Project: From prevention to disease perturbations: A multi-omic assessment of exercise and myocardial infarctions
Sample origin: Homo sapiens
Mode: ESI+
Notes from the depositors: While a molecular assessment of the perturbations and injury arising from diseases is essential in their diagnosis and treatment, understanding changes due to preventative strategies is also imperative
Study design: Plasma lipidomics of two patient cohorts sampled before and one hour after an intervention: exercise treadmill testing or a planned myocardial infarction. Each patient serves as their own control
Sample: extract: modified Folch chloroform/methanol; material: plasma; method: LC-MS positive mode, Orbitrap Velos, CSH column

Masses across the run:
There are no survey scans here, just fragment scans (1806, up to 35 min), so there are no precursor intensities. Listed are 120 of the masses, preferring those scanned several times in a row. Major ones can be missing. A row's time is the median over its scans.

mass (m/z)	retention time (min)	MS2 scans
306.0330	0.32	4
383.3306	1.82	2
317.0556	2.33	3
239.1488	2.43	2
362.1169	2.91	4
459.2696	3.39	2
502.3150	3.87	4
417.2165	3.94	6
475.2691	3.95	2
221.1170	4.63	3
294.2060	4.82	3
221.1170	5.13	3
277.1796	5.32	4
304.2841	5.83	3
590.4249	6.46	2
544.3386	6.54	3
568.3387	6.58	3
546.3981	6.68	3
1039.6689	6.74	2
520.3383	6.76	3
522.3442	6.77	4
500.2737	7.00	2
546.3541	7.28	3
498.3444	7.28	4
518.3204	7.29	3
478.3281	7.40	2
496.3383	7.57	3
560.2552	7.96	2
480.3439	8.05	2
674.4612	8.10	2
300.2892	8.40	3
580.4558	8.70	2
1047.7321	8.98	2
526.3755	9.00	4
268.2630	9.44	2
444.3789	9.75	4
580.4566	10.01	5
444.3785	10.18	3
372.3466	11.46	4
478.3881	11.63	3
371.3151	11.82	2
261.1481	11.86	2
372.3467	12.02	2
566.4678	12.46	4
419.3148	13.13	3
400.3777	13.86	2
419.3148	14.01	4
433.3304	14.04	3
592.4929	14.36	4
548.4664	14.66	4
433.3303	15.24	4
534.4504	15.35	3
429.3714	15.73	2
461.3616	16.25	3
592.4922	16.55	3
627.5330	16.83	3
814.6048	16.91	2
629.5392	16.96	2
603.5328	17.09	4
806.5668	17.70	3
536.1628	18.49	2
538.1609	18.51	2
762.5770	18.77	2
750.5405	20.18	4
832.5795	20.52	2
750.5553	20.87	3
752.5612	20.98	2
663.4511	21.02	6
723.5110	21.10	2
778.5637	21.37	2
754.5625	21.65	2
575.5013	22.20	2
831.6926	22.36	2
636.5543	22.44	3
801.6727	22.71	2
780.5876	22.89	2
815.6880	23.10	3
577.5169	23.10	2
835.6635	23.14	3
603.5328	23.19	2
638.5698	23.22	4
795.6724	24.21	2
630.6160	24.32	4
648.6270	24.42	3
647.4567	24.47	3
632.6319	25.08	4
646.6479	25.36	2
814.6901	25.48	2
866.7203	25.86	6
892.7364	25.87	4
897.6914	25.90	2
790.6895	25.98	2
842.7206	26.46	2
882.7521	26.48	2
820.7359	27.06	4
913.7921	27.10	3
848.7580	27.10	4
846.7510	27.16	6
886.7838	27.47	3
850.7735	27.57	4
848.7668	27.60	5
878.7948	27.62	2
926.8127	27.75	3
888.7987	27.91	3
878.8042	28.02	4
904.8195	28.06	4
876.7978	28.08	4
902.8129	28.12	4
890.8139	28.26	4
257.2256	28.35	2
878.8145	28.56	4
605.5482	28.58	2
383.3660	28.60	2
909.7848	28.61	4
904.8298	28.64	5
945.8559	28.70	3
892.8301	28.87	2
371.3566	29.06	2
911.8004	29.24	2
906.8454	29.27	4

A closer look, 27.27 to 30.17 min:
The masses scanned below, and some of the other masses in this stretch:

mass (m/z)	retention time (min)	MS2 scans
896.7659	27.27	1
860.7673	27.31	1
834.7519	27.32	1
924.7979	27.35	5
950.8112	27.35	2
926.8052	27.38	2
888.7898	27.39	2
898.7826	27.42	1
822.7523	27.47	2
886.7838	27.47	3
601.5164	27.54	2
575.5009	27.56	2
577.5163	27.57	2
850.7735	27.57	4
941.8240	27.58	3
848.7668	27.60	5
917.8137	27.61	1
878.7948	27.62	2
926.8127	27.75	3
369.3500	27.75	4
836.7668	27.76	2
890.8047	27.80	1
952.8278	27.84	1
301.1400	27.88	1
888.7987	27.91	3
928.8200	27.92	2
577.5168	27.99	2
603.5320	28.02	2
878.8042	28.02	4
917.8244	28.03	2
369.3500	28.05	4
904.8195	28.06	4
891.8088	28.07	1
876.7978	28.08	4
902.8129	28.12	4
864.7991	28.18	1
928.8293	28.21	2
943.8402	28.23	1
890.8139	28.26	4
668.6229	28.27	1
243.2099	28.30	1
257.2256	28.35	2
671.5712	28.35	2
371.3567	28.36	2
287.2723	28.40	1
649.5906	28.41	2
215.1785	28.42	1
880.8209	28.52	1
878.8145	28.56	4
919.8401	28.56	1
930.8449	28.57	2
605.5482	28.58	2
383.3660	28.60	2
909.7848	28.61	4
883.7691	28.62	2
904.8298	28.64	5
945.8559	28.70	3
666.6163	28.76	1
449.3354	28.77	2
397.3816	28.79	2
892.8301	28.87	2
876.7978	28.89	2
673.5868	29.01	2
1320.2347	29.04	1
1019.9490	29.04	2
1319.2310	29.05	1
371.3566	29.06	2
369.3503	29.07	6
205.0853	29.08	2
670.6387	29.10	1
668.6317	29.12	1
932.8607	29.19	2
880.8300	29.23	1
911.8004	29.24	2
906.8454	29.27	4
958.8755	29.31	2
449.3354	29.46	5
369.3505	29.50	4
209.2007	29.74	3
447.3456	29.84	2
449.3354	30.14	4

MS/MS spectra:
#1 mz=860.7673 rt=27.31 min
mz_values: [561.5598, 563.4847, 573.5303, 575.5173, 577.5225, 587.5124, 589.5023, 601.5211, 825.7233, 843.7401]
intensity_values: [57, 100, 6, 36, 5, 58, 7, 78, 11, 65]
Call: The ion is C54H102NO6+.

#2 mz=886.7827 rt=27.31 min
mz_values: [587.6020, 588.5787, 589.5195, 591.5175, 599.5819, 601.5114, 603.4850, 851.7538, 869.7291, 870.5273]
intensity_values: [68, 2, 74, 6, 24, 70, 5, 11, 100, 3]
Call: The ion is C56H104NO6+.

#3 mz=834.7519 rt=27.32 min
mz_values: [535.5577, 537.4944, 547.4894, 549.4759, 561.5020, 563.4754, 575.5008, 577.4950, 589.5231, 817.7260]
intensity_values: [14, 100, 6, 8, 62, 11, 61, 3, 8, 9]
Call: The ion is C52H100NO6+. A better scan would help confirm this.

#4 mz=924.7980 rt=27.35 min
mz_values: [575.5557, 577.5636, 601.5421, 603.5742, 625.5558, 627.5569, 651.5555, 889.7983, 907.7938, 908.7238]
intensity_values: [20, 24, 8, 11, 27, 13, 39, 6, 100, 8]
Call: Ion formula probably C59H106NO6+.
Fragment ions:
- 575.5557: C42H71+
- 603.5742: C43H73N+•
- 625.5558: C42H73O3+
- 627.5569: C38H75O6+
- 651.5555: C40H75O6+
- 907.7938: C59H105NO5+•

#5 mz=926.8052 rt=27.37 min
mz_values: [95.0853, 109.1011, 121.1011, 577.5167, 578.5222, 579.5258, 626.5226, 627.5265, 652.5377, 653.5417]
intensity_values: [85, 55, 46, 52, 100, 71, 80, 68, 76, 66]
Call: The ion is C59H106NO6+. Likely class: Glycerolipids. What was isolated is the M+2 isotope of that ion.

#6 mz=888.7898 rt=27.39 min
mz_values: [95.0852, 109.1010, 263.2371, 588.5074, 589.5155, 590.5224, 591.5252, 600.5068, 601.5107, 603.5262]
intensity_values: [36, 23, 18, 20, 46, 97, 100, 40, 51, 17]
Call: The ion is C56H104NO6+. What was isolated is the M+2 isotope of that ion.

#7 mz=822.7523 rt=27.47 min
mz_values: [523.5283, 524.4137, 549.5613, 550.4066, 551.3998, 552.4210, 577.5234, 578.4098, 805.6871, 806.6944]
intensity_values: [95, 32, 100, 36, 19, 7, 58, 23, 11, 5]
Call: Ion formula probably C51H100NO6+. A better scan would help confirm this.

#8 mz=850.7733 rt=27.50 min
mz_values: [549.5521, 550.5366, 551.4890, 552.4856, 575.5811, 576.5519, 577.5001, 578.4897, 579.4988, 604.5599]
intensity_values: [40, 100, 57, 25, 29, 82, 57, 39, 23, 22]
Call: Ion formula probably C53H102NO6+. What was isolated is the M+2 isotope of that ion.

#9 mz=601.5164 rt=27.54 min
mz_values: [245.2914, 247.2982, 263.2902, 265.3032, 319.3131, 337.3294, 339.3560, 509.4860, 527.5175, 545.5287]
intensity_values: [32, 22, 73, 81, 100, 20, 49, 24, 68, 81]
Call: Ion formula probably C39H69O4+. A better scan would help confirm this. Much of the strong signal is not assigned to this ion.

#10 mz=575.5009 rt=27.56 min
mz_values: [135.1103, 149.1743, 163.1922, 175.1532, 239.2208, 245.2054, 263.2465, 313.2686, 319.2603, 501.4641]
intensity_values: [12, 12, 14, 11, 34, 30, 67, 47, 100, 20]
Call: The ion is C37H67O4+. A better scan would help confirm this. Much of the strong signal is not assigned to this ion.

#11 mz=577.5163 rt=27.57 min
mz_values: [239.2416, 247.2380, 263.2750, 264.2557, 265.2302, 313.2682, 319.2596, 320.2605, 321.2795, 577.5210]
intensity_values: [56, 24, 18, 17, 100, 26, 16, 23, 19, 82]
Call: The ion is C37H69O4+. A better scan would help confirm this. Much of the strong signal is not assigned to this ion.

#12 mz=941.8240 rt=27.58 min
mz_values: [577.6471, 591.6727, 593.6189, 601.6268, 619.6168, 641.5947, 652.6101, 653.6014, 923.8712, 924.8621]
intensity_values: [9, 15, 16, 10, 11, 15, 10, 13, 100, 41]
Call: The ion is C59H109N2O6+. Another ion of the same compound would help confirm this.

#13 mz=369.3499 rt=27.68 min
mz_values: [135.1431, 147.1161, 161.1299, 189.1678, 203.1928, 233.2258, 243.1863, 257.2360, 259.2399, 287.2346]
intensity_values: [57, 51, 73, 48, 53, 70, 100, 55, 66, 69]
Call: Ion formula probably C27H45+. A better scan would help confirm this. Much of the strong signal is not assigned to this ion.

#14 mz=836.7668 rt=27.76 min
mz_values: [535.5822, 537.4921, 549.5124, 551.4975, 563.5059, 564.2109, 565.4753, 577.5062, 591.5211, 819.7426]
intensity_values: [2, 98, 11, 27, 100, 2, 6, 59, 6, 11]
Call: The ion is C52H102NO6+. A better scan would help confirm this.

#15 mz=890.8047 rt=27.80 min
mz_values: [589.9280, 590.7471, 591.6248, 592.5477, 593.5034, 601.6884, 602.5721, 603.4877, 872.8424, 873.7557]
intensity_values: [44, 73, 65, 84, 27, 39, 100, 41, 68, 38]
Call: Ion formula probably C56H106NO6+. What was isolated is the M+2 isotope of that ion.

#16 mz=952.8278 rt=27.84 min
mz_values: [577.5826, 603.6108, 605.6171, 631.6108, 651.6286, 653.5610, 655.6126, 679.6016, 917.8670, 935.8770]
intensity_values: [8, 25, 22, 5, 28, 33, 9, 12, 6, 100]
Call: Ion formula probably C61H110NO6+.

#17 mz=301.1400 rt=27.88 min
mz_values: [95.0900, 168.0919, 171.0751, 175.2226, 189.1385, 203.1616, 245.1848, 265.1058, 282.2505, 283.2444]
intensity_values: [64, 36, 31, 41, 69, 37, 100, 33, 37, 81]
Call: Ion formula probably C16H22NaO4+. A better scan would help confirm this.

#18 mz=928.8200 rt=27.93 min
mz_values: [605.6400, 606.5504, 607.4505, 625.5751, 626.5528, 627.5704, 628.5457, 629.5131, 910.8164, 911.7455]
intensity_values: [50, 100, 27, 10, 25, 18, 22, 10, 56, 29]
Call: The ion is C59H108NO6+. What was isolated is the M+2 isotope of that ion.

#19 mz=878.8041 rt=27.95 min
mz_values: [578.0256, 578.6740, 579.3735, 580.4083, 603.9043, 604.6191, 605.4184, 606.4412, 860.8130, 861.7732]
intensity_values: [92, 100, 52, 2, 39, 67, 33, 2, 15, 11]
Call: Ion formula probably C55H106NO6+. What was isolated is the M+2 isotope of that ion.

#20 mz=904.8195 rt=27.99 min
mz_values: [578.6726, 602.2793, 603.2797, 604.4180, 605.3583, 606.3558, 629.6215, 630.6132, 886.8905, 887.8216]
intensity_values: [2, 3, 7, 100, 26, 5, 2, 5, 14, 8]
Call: The ion is C57H108NO6+. What was isolated is the M+2 isotope of that ion.

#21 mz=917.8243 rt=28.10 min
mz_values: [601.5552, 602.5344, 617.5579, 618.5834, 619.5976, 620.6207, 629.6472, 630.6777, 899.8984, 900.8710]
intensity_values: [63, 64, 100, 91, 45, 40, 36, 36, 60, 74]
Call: Ion formula probably C57H109N2O6+. A better scan would help confirm this.
Fragment ions:
- 601.5552: C40H73O3+
- 602.5344: C35H72NO6+
- 618.5834: C40H76NO3+

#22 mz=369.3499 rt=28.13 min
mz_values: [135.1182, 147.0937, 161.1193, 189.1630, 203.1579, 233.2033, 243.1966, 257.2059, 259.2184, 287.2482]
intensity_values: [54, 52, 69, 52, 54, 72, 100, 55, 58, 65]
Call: Ion formula probably C27H45+. A better scan would help confirm this. Much of the strong signal is not assigned to this ion.

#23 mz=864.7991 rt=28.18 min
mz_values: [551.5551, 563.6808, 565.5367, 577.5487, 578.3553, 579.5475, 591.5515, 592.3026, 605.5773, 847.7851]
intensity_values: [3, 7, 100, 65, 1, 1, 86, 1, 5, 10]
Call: Ion formula probably C54H106NO6+. A better scan would help confirm this.

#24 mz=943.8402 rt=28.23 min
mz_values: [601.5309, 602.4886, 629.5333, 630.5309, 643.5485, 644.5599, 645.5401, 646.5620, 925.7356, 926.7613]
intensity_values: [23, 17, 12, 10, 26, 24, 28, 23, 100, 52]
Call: Ion formula probably C59H111N2O6+. Another ion of the same compound would help confirm this.

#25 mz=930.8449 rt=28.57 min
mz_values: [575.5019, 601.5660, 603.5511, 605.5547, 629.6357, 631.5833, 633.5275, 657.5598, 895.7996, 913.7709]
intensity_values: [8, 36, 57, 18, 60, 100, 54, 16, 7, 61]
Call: The ion is C59H112NO6+.

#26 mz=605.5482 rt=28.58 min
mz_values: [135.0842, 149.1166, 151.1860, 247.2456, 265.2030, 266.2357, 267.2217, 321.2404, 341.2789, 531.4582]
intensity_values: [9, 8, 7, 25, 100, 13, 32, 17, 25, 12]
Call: The ion is C39H73O4+. A better scan would help confirm this. Much of the strong signal is not assigned to this ion.

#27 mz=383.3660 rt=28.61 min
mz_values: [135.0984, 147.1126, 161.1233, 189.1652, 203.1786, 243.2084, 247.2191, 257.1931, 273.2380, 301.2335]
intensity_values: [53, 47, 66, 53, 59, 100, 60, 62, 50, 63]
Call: The ion is C28H47+. A better scan would help confirm this. Much of the strong signal is not assigned to this ion.

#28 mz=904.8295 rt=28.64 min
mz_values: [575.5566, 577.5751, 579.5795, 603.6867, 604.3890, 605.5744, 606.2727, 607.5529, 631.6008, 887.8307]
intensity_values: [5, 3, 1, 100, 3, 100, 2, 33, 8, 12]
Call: The ion is C57H110NO6+. A better scan would help confirm this.
Fragment ions:
- 631.6008: C42H79O3+
- 887.8307: C57H109NO5+•

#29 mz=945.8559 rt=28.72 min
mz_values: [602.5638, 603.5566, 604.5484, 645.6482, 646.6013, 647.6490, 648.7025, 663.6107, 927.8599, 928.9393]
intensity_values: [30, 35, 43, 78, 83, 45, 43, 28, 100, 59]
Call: Ion formula probably C59H113N2O6+. Another ion of the same compound would help confirm this.

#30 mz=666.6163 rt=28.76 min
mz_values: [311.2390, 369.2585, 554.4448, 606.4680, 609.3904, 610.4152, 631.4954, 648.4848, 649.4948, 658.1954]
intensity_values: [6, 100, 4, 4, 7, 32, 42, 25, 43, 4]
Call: Ion formula probably C45H80NO2+. A better scan would help confirm this. Much of the strong signal is not assigned to this ion.

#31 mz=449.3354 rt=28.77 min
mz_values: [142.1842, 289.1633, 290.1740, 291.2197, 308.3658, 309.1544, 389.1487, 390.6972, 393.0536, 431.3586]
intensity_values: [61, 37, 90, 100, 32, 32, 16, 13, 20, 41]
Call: Ion formula probably C26H45N2O4+. A better scan would help confirm this.

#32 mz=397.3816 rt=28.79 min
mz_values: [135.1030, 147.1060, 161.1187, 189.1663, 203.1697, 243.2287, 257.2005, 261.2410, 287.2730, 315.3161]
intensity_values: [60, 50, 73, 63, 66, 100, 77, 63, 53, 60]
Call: Ion formula probably C29H49+. A better scan would help confirm this. Much of the strong signal is not assigned to this ion.

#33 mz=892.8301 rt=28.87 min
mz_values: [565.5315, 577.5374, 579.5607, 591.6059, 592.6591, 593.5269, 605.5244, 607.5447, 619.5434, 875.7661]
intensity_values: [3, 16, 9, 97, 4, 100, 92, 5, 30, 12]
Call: The ion is C56H110NO6+. Much of the strong signal is not assigned to this ion.

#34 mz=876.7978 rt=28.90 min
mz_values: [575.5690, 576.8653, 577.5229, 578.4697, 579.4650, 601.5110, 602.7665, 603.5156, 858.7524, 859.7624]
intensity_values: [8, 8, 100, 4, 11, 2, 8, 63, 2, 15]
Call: Ion formula probably C55H106NO6+.

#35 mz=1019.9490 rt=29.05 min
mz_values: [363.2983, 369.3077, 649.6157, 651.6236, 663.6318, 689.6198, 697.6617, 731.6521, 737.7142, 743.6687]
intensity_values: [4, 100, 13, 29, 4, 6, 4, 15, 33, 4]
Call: Ion formula probably C72H123O2+. A better scan would help confirm this. Much of the strong signal is not assigned to this ion.

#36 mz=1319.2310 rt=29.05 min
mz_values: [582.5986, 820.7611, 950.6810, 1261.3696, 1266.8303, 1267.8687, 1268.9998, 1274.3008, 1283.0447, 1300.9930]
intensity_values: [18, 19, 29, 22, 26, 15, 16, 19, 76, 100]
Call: The ion is C90H160NO4+. Another ion of the same compound would help confirm this. Much of the strong signal is not assigned to this ion.

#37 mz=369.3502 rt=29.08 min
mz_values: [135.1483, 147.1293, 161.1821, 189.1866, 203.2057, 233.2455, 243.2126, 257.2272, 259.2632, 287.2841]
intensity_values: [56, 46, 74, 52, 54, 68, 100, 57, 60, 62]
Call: Ion formula probably C27H45+. A better scan would help confirm this. Much of the strong signal is not assigned to this ion.

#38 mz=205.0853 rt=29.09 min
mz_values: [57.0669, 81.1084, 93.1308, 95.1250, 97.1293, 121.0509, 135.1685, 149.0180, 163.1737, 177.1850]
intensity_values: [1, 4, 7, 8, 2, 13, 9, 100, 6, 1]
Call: Ion formula probably C12H13O3+. Much of the strong signal is not assigned to this ion.

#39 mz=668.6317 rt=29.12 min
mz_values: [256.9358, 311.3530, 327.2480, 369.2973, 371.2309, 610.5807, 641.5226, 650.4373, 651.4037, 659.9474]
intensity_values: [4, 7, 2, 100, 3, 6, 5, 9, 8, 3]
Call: The ion is C45H82NO2+. A better scan would help confirm this. Much of the strong signal is not assigned to this ion.

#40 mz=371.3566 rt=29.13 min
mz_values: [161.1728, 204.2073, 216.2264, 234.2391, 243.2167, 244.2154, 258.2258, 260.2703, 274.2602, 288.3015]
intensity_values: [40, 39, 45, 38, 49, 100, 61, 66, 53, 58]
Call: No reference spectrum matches. No formula scored well.

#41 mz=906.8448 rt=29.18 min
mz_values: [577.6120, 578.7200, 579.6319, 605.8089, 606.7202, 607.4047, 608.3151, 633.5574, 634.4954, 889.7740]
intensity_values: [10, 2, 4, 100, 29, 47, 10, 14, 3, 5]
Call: Ion formula probably C57H112NO6+.

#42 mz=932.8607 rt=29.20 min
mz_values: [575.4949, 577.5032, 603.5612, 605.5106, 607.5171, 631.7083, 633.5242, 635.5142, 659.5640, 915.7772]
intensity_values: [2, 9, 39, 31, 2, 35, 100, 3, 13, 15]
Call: Ion formula probably C59H114NO6+. Much of the strong signal is not assigned to this ion.

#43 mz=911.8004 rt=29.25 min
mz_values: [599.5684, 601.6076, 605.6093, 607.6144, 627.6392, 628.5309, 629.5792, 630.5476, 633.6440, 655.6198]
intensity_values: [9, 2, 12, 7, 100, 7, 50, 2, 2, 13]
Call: Ion C57H108NaO6+, likely [M+Na]+ of C57H108O6; structure open. Likely class: Glycerolipids. A better scan would help confirm this.
Fragment ions:
- 627.6392: C42H84NaO+

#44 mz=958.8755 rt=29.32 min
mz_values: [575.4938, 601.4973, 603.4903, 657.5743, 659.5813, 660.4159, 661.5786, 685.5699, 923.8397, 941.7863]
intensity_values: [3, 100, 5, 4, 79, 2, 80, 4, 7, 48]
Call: The ion is C61H116NO6+. Likely class: Glycerolipids. A better scan would help confirm this.
Fragment ions:
- 659.5813: C42H77NO4+•
- 661.5786: C42H77O5+
- 923.8397: C61H111O5+ (loss of H2O + NH3)

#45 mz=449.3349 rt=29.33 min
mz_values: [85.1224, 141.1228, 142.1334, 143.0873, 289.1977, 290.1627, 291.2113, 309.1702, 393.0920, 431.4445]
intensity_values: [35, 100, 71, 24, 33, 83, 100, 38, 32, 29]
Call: Ion formula probably C26H45N2O4+. A better scan would help confirm this. Much of the strong signal is not assigned to this ion.

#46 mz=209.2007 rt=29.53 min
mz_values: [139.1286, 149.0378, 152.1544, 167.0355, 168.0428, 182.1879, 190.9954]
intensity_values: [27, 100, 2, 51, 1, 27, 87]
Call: The ion is C13H25N2+. A better scan would help confirm this. Much of the strong signal is not assigned to this ion.

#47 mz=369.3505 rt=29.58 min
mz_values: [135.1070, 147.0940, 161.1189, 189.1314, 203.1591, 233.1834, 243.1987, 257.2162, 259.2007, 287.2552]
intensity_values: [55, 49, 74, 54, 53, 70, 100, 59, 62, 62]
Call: Ion formula probably C27H45+. A better scan would help confirm this. Much of the strong signal is not assigned to this ion.

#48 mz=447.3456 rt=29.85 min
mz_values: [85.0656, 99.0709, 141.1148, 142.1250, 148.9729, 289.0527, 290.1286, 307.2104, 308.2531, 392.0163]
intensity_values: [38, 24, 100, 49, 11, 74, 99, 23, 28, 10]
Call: Ion formula probably C28H47O4+. A better scan would help confirm this. Much of the strong signal is not assigned to this ion.

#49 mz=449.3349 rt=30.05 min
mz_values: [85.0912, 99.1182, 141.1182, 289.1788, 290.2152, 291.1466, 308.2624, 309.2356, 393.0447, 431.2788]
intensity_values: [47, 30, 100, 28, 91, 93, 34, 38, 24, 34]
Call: Ion formula probably C26H45N2O4+. A better scan would help confirm this. Much of the strong signal is not assigned to this ion.

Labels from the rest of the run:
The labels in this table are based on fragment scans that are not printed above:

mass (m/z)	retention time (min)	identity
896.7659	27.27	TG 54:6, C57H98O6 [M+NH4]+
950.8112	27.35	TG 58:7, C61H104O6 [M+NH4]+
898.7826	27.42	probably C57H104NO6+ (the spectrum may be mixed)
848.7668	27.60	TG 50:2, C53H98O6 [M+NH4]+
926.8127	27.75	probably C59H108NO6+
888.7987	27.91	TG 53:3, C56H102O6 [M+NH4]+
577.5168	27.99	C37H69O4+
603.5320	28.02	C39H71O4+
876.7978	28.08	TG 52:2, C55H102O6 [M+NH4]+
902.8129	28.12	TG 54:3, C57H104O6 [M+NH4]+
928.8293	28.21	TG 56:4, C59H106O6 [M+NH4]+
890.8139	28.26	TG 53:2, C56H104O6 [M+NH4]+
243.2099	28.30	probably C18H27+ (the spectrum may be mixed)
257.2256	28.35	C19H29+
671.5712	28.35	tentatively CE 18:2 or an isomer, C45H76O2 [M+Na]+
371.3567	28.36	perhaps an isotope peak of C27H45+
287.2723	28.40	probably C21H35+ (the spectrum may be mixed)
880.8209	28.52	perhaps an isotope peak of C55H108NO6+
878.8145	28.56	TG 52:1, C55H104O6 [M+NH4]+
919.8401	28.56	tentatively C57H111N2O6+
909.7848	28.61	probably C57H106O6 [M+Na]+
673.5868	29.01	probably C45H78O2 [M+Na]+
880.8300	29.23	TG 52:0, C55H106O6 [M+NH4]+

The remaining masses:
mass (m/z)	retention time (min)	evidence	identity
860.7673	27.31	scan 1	probably C54H102NO6+
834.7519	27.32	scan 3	probably C52H100NO6+
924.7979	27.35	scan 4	tentatively C59H106NO6+
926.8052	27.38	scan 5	perhaps an isotope peak of C59H106NO6+
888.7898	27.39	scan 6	perhaps an isotope peak of C56H104NO6+
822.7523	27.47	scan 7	tentatively C51H100NO6+
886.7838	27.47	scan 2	probably C56H104NO6+
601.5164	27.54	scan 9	tentatively C39H69O4+ (the spectrum may be mixed)
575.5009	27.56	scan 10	probably C37H67O4+ (the spectrum may be mixed)
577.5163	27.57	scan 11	probably C37H69O4+ (the spectrum may be mixed)
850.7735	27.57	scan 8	perhaps an isotope peak of C53H102NO6+
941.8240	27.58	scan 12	probably C59H109N2O6+
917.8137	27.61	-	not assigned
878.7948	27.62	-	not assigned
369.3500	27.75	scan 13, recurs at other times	tentatively C27H45+ (the spectrum may be mixed) (perhaps background, or a peak's tail)
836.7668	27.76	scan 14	probably C52H102NO6+
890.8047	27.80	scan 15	perhaps an isotope peak of C56H106NO6+
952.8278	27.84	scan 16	tentatively C61H110NO6+
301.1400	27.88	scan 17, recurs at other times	tentatively C16H22NaO4+ (perhaps background, or a peak's tail)
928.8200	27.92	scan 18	perhaps an isotope peak of C59H108NO6+
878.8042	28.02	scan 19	perhaps an isotope peak of C55H106NO6+
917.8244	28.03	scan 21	tentatively C57H109N2O6+
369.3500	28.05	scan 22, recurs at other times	tentatively C27H45+ (the spectrum may be mixed) (perhaps background, or a peak's tail)
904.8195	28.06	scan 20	perhaps an isotope peak of C57H108NO6+
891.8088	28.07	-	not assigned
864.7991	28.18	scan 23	tentatively C54H106NO6+
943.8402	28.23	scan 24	tentatively C59H111N2O6+
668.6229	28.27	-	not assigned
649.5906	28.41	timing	probably [M+H]+ of the molecule that gives 671.5712 (tentatively CE 18:2 or an isomer)
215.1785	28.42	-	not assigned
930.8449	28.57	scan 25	probably C59H112NO6+
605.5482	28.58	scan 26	probably C39H73O4+ (the spectrum may be mixed)
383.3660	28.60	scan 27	probably C28H47+ (the spectrum may be mixed)
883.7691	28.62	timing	probably [M+Na]+ of the molecule that gives 878.8145 (TG 52:1)
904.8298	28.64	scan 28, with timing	probably [M+NH4]+ of the molecule that gives 909.7848 (C57H106O6)
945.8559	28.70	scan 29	tentatively C59H113N2O6+
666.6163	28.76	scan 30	tentatively C45H80NO2+ (the spectrum may be mixed)
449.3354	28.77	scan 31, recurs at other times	tentatively C26H45N2O4+ (perhaps background, or a peak's tail)
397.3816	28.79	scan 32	tentatively C29H49+ (the spectrum may be mixed)
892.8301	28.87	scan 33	probably C56H110NO6+ (the spectrum may be mixed)
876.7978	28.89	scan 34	tentatively C55H106NO6+
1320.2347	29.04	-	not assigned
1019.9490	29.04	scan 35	tentatively C72H123O2+ (the spectrum may be mixed)
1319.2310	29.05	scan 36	probably C90H160NO4+ (the spectrum may be mixed)
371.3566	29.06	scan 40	not assigned
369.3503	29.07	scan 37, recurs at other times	tentatively C27H45+ (the spectrum may be mixed) (perhaps background, or a peak's tail)
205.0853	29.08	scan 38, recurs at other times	tentatively C12H13O3+ (the spectrum may be mixed) (perhaps background, or a peak's tail)
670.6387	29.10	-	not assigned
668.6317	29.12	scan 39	probably C45H82NO2+ (the spectrum may be mixed)
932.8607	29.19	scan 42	tentatively C59H114NO6+ (the spectrum may be mixed)
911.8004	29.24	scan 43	probably C57H108O6 [M+Na]+
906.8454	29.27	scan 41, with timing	probably [M+NH4]+ of the molecule that gives 911.8004 (C57H108O6)
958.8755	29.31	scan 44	probably C61H116NO6+
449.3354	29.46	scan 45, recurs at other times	tentatively C26H45N2O4+ (the spectrum may be mixed) (perhaps background, or a peak's tail)
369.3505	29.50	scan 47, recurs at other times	tentatively C27H45+ (the spectrum may be mixed) (perhaps background, or a peak's tail)
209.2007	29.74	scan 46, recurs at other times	probably C13H25N2+ (the spectrum may be mixed) (perhaps background, or a peak's tail)
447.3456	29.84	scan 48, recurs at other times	tentatively C28H47O4+ (the spectrum may be mixed) (perhaps background, or a peak's tail)
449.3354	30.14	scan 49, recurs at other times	tentatively C26H45N2O4+ (the spectrum may be mixed) (perhaps background, or a peak's tail)

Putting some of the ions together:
- At 28.35 min, 2 masses probably come from one molecule, tentatively CE 18:2 or an isomer (C45H76O2): 671.5712 [M+Na]+ and 649.5906 [M+H]+.
- At 28.56 min, 2 masses probably come from one molecule, TG 52:1 (C55H104O6): 878.8145 [M+NH4]+ and 883.7691 [M+Na]+.
- At 28.61 min, 2 masses probably come from one molecule, C57H106O6: 909.7848 [M+Na]+ and 904.8298 [M+NH4]+.
- At 29.24 min, 2 masses probably come from one molecule, C57H108O6: 911.8004 [M+Na]+ and 906.8454 [M+NH4]+.